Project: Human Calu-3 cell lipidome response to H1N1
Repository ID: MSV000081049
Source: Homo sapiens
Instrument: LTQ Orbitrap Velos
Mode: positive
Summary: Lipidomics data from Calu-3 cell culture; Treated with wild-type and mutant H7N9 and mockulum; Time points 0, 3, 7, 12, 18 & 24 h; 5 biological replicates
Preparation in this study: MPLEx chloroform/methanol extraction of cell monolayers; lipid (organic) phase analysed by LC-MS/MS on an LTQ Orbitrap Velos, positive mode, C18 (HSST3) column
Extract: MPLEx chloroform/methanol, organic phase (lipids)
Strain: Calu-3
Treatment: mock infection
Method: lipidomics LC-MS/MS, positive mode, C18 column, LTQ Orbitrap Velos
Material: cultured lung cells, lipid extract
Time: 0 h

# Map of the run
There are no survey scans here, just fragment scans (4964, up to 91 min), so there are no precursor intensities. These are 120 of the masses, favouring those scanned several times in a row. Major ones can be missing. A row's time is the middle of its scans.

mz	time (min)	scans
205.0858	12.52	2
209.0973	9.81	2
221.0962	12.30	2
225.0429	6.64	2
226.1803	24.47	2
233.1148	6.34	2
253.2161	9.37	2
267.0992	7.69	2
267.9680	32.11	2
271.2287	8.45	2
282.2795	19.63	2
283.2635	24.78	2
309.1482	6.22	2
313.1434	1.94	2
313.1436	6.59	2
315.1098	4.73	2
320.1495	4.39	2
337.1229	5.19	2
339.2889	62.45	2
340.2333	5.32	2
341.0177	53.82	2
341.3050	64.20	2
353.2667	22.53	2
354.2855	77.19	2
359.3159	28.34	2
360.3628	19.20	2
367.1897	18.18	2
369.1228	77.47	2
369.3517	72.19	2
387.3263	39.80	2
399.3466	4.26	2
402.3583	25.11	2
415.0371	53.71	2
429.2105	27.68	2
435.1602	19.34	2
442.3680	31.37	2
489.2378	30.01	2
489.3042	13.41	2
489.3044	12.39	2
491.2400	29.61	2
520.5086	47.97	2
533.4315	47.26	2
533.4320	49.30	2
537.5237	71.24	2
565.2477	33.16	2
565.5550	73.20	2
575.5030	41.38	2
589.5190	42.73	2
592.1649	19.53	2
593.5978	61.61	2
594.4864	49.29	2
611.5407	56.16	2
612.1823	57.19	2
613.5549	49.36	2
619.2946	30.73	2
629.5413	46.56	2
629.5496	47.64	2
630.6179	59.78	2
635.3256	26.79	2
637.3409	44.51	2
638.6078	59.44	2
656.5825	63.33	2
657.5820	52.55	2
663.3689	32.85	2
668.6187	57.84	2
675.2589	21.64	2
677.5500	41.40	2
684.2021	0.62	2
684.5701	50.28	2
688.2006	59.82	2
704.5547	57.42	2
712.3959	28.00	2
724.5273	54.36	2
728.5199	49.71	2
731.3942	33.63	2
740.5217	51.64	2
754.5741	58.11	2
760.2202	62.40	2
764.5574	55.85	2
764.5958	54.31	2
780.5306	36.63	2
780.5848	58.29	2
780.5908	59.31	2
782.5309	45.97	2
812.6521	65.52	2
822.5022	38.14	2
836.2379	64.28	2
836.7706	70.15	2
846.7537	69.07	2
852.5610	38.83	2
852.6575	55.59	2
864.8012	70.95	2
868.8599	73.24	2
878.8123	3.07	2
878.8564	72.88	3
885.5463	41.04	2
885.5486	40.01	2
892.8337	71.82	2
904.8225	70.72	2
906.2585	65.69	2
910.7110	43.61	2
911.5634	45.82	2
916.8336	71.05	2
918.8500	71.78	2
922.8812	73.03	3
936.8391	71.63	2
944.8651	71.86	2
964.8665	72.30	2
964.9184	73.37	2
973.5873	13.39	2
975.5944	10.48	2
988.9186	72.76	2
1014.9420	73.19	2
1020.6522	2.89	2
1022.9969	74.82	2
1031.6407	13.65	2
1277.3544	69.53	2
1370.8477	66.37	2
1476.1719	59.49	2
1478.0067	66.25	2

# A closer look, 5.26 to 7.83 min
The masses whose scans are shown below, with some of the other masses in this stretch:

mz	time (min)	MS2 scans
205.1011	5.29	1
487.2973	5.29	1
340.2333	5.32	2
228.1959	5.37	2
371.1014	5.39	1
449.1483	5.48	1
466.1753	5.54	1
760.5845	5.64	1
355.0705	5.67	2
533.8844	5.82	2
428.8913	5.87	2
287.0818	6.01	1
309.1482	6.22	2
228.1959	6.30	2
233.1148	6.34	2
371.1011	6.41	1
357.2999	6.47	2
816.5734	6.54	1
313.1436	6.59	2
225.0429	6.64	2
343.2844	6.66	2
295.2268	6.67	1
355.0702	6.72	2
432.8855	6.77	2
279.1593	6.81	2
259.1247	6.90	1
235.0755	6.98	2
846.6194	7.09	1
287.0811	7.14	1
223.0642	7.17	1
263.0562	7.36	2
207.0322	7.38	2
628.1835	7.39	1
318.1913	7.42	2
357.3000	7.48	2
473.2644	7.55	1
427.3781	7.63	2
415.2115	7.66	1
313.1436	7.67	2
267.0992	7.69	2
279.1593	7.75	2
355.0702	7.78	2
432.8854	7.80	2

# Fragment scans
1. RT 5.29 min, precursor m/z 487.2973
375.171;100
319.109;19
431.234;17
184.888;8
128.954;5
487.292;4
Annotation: C29H44O4P+; most likely C29H43O4P as [M+H]+. No structure assigned. Estimated probability 0.90. Likely class: Organic phosphoric acids and derivatives.
Annotated peaks:
- 487.292: precursor
- 431.234: C25H36O4P+ (loss of C4H8)
- 375.171: C21H28O4P+ (loss of C8H16)
- 319.109: C17H20O4P+ (loss of C12H24)
Chance of each structure for C29H43O4P [M+H]+:
- CC(C)(C)c1cc2c(c(C(C)(C)C)c1)OP(=O)(O)Oc1c(cc(C(C)(C)C)cc1C(C)(C)C)C2 (0.32)
- CC(C)(C)c1ccc2c(C(C)(C)C)c1Cc1c(C(C)(C)C)ccc(c1C(C)(C)C)OP(=O)(O)O2 (0.04)
- COP1(=O)Oc2c(cc(C(C)(C)C)cc2C(C)(C)C)-c2cc(C(C)(C)C)cc(C(C)(C)C)c2O1 (0.04)
- CC(C)(C)c1cc2c(c(C(C)(C)C)c1)Cc1c(cc(C(C)(C)C)cc1C(C)(C)C)OP(=O)(O)O2 (0.04)
- something else (0.56)

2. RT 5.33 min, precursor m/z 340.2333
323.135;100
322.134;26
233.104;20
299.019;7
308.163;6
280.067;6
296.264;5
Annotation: Composition C15H34NO7+; not identified further. This scan alone may not settle the call. Much of the strong signal is not assigned to this ion.

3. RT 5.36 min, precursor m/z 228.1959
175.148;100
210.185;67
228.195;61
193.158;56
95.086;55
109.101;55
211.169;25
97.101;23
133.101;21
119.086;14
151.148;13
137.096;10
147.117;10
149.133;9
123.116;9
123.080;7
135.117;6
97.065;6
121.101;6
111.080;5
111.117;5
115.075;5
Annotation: Composition C13H26NO2+; not identified further. Estimated probability 1.00. Likely class: Fatty Acyls.
Annotated peaks:
- 228.195: precursor
- 211.169: C13H23O2+ (loss of NH3)
- 210.185: C13H24NO+ (loss of H2O)
- 193.158: C13H21O+ (loss of H2O + NH3)
- 175.148: C13H19+ (loss of 2 H2O + NH3)
- 151.148: C11H19+ (loss of C2H7NO2)
- 149.133: C11H17+
- 147.117: C11H15+
- 135.117: C10H15+
- 133.101: C10H13+
- 123.116: C9H15+ (loss of C4H11NO2)
- 123.080: C8H11O+
- 121.101: C9H13+
- 119.086: C9H11+
- 115.075: C6H11O2+ (loss of C7H15N)
- 111.117: C8H15+ (loss of C5H11NO2)
- 111.080: C7H11O+ (loss of C6H15NO)
- 109.101: C8H13+ (loss of C5H13NO2)
- 97.101: C7H13+ (loss of C6H13NO2)
- 97.065: C6H9O+ (loss of C7H17NO)
- 95.086: C7H11+ (loss of C6H15NO2)

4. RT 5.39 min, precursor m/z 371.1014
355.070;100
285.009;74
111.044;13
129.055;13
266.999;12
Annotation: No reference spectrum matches. No confident formula. Low-mass fragments fit 129.055 C6H9O3+, 111.044 C6H7O2+.

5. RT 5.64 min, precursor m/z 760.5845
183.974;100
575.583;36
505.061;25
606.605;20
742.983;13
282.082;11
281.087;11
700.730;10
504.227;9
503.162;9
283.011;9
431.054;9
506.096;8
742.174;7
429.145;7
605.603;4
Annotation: Composition C42H83NO8P+; not identified further. This scan alone may not settle the call. Much of the strong signal is not assigned to this ion.

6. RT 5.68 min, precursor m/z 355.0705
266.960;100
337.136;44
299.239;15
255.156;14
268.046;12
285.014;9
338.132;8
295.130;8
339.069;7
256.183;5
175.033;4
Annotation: Likely siloxane background ion. This scan alone may not settle the call. Estimated probability 0.93.

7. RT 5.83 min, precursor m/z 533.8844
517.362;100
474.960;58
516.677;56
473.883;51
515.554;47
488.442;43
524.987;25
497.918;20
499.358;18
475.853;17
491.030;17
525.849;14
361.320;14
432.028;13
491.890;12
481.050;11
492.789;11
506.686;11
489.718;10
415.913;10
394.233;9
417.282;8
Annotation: Likely inorganic or metal-containing ion. This scan alone may not settle the call. Estimated probability 0.78.

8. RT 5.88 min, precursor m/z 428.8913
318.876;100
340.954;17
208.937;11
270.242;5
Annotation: [M+H]+ of C9H15Cl6O4P, probably Tris(1,3-dichloro-2-propyl) phosphate, O=P(OC(CCl)CCl)(OC(CCl)CCl)OC(CCl)CCl. This scan alone may not settle the call. Estimated probability 0.75.
Chance of each structure for C9H15Cl6O4P [M+H]+:
- Tris(1,3-dichloro-2-propyl) phosphate, O=P(OC(CCl)CCl)(OC(CCl)CCl)OC(CCl)CCl (0.75)
- something else (0.25)

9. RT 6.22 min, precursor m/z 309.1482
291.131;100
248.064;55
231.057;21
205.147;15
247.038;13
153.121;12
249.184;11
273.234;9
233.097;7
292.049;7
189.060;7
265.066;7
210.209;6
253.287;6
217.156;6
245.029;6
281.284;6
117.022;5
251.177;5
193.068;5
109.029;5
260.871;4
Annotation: Composition C20H21O3+; not identified further. This scan alone may not settle the call. Much of the strong signal is not assigned to this ion.

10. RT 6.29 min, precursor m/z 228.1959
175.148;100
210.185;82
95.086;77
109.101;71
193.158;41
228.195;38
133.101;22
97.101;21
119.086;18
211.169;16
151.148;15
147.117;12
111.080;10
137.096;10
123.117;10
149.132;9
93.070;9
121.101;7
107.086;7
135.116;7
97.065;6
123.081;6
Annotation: Composition C13H26NO2+; not identified further. Estimated probability 1.00. Likely class: Fatty Acyls.
Annotated peaks:
- 228.195: precursor
- 211.169: C13H23O2+ (loss of NH3)
- 210.185: C13H24NO+ (loss of H2O)
- 193.158: C13H21O+ (loss of H2O + NH3)
- 175.148: C13H19+ (loss of 2 H2O + NH3)
- 151.148: C11H19+ (loss of C2H7NO2)
- 149.132: C11H17+
- 147.117: C11H15+
- 135.116: C10H15+
- 133.101: C10H13+
- 123.117: C9H15+ (loss of C4H11NO2)
- 123.081: C8H11O+
- 121.101: C9H13+
- 119.086: C9H11+
- 111.080: C7H11O+ (loss of C6H15NO)
- 109.101: C8H13+ (loss of C5H13NO2)
- 107.086: C8H11+
- 97.101: C7H13+ (loss of C6H13NO2)
- 97.065: C6H9O+ (loss of C7H17NO)
- 95.086: C7H11+ (loss of C6H15NO2)
- 93.070: C7H9+

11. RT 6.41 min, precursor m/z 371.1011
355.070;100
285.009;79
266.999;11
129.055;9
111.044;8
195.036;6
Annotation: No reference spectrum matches. No confident formula. Low-mass fragments fit 129.055 C6H9O3+, 111.044 C6H7O2+.

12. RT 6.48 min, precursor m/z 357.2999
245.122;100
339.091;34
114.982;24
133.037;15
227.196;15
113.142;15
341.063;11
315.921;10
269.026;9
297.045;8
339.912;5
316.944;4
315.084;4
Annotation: Best ion formula, uncertain: C21H41O4+. This scan alone may not settle the call. Much of the strong signal is not assigned to this ion.

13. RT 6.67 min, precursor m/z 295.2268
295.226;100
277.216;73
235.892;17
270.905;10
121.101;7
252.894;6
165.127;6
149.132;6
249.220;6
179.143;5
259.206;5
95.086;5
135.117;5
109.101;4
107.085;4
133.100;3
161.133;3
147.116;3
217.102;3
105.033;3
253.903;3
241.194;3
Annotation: C18H31O3+; most likely C18H30O3 as [M+H]+. No structure assigned. Estimated probability 0.85.
Annotated peaks:
- 295.226: precursor
- 277.216: C18H29O2+ (loss of H2O)
- 259.206: C18H27O+ (loss of 2 H2O)
- 249.220: C17H29O+ (loss of CH2O2)
- 241.194: C18H25+ (loss of 3 H2O)
- 179.143: C12H19O+ (loss of C6H12O2)
- 165.127: C11H17O+ (loss of C7H14O2)
- 161.133: C12H17+ (loss of C6H14O3)
- 149.132: C11H17+ (loss of C7H14O3)
- 135.117: C10H15+ (loss of C8H16O3)
- 133.100: C10H13+ (loss of C8H18O3)
- 121.101: C9H13+ (loss of C9H18O3)
- 109.101: C8H13+ (loss of C10H18O3)
- 107.085: C8H11+ (loss of C10H20O3)
- 105.033: C7H5O+
- 95.086: C7H11+

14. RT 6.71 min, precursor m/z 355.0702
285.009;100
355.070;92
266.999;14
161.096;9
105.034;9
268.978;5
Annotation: Likely siloxane background ion. Estimated probability 0.95.

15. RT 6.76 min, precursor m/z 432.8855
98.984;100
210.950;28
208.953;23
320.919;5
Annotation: Likely inorganic or metal-containing ion. Estimated probability 0.80.

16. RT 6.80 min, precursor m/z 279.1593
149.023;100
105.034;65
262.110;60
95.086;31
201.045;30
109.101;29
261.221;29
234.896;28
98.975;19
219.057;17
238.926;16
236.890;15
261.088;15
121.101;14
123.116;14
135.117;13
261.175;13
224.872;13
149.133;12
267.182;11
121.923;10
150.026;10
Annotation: C16H23O4+; most likely C16H22O4 as [M+H]+. No structure assigned. Estimated probability 0.81. Likely class: Benzene and substituted derivatives.
Annotated peaks:
- 149.133: C11H17+ (loss of C5H6O4)
- 149.023: C8H5O3+ (loss of C8H18O)
- 135.117: C10H15+ (loss of C6H8O4)
- 123.116: C9H15+ (loss of C7H8O4)
- 121.101: C9H13+ (loss of C7H10O4)
- 109.101: C8H13+ (loss of C8H10O4)
- 105.034: C7H5O+ (loss of C9H18O3)
- 95.086: C7H11+ (loss of C9H12O4)

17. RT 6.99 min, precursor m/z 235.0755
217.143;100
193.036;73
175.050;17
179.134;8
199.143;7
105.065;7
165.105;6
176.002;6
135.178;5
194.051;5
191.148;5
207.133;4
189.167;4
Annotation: Best ion formula, uncertain: C16H11O2+. This scan alone may not settle the call. Much of the strong signal is not assigned to this ion.

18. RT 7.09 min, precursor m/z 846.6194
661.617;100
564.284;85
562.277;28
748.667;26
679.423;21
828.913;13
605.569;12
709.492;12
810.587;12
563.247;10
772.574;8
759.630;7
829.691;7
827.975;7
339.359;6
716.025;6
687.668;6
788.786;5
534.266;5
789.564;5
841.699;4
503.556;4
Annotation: Lipid: PS 40:1 (C46H88NO10P, [M+H]+).
Annotated peaks:
- 789.564: C43H82O10P+ (loss of C3H7N)
- 759.630: C44H88O7P+ (loss of C2HNO3)
- 503.556: C36H71+

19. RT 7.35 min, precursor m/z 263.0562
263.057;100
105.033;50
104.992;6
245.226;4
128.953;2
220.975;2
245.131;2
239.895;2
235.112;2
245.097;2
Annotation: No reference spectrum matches. Candidate ion formulas, none certain: C14H15OS2+ 0.50; C13H11O6+ 0.12.

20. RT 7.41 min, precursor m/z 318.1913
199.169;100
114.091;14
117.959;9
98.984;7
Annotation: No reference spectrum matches. Candidate ion formulas, none certain: C15H28NO6+ 0.45. Low-mass fragments fit 114.091 C6H12NO+.

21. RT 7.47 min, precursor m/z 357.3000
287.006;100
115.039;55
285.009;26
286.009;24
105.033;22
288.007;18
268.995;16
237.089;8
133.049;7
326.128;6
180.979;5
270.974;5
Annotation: C21H41O4+; most likely C21H40O4 as [M+H]+. No structure assigned.

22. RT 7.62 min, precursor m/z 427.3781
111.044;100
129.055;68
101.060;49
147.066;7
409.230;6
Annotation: C26H51O4+; most likely C26H50O4 as [M+H]+. No structure assigned. Estimated probability 0.99. Likely class: Fatty Acyls.
Annotated peaks:
- 147.066: C6H11O4+
- 129.055: C6H9O3+
- 111.044: C6H7O2+
- 101.060: C5H9O2+
Chance of each structure for C26H50O4 [M+H]+:
- bis(8-methylnonyl) hexanedioate, CC(C)CCCCCCCOC(=O)CCCCC(=O)OCCCCCCCC(C)C (0.21)
- didecyl hexanedioate, CCCCCCCCCCOC(=O)CCCCC(=O)OCCCCCCCCCC (0.08)
- bis(5-methyl-2-propan-2-ylhexyl) hexanedioate, CC(C)CCC(COC(=O)CCCCC(=O)OCC(CCC(C)C)C(C)C)C(C)C (0.03)
- something else (0.68)

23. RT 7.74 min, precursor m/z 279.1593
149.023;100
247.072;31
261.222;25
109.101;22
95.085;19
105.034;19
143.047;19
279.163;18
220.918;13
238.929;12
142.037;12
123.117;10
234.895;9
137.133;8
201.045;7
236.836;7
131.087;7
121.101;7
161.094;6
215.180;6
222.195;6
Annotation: C16H23O4+; most likely C16H22O4 as [M+H]+. No structure assigned. Estimated probability 0.87. Likely class: Benzene and substituted derivatives.
Annotated peaks:
- 149.023: C8H5O3+ (loss of C8H18O)
- 137.133: C10H17+ (loss of C6H6O4)
- 123.117: C9H15+ (loss of C7H8O4)
- 121.101: C9H13+ (loss of C7H10O4)
- 109.101: C8H13+ (loss of C8H10O4)
- 105.034: C7H5O+ (loss of C9H18O3)
- 95.085: C7H11+ (loss of C9H12O4)
Chance of each structure for C16H22O4 [M+H]+:
- Dibutyl phthalate, CCCCOC(=O)c1ccccc1C(=O)OCCCC (0.09)
- Octyl hydrogen phthalate, CCCCCCCCOC(=O)c1ccccc1C(=O)O (0.04)
- Diisobutyl phthalate, CC(C)COC(=O)c1ccccc1C(=O)OCC(C)C (0.04)
- something else (0.83)

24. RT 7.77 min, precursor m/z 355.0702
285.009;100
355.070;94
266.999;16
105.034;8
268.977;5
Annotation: Likely siloxane background ion. Estimated probability 0.95.

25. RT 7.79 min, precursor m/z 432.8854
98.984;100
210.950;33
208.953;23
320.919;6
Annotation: Likely inorganic or metal-containing ion. Estimated probability 0.80.

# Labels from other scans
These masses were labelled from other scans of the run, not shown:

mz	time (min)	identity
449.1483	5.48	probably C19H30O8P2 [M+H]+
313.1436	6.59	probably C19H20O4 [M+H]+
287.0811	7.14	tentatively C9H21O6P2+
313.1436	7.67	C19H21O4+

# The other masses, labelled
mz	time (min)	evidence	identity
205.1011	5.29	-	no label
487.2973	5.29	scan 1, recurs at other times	probably C29H43O4P [M+H]+ (perhaps background, or a peak's tail)
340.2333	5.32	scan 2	probably C15H34NO7+ (the spectrum may be mixed)
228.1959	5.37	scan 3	C13H26NO2+
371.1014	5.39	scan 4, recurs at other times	no label (perhaps background, or a peak's tail)
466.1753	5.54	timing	probably [M+NH4]+ of the molecule that gives 449.1483 (C19H30O8P2)
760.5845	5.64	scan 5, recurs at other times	probably C42H83NO8P+ (the spectrum may be mixed) (perhaps background, or a peak's tail)
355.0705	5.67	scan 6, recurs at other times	probably a siloxane background ion (perhaps background, or a peak's tail)
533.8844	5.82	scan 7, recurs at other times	probably an inorganic or metal-containing ion (perhaps background, or a peak's tail)
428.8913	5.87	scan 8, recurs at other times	likely Tris(1,3-dichloro-2-propyl) phosphate, C9H15Cl6O4P [M+H]+, usually a lab contaminant (perhaps background, or a peak's tail)
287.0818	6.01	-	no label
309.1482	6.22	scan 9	probably C20H21O3+ (the spectrum may be mixed)
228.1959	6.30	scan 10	C13H26NO2+
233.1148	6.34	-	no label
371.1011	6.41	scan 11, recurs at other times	no label (perhaps background, or a peak's tail)
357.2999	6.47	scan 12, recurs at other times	tentatively C21H41O4+ (the spectrum may be mixed) (perhaps background, or a peak's tail)
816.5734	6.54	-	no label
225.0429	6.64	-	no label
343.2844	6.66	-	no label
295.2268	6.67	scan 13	probably C18H30O3 [M+H]+
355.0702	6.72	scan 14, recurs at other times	probably a siloxane background ion (perhaps background, or a peak's tail)
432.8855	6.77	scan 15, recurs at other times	probably an inorganic or metal-containing ion (perhaps background, or a peak's tail)
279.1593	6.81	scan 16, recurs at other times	probably C16H22O4 [M+H]+ (perhaps background, or a peak's tail)
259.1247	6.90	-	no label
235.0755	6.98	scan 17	tentatively C16H11O2+ (the spectrum may be mixed)
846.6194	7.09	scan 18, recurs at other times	PS 40:1, C46H88NO10P [M+H]+ (perhaps background, or a peak's tail)
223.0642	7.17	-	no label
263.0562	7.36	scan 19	no label
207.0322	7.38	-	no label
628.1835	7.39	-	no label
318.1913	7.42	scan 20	no label
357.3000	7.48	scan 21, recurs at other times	probably C21H40O4 [M+H]+ (perhaps background, or a peak's tail)
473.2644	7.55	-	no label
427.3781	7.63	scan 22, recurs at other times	probably C26H50O4 [M+H]+ (perhaps background, or a peak's tail)
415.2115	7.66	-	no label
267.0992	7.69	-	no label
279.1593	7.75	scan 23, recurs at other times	probably C16H22O4 [M+H]+ (perhaps background, or a peak's tail)
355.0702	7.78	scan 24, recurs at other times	probably a siloxane background ion (perhaps background, or a peak's tail)
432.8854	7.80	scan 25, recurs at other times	probably an inorganic or metal-containing ion (perhaps background, or a peak's tail)

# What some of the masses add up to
- At 5.48 min, 2 masses probably come from one molecule, C19H30O8P2: 449.1483 [M+H]+ and 466.1753 [M+NH4]+.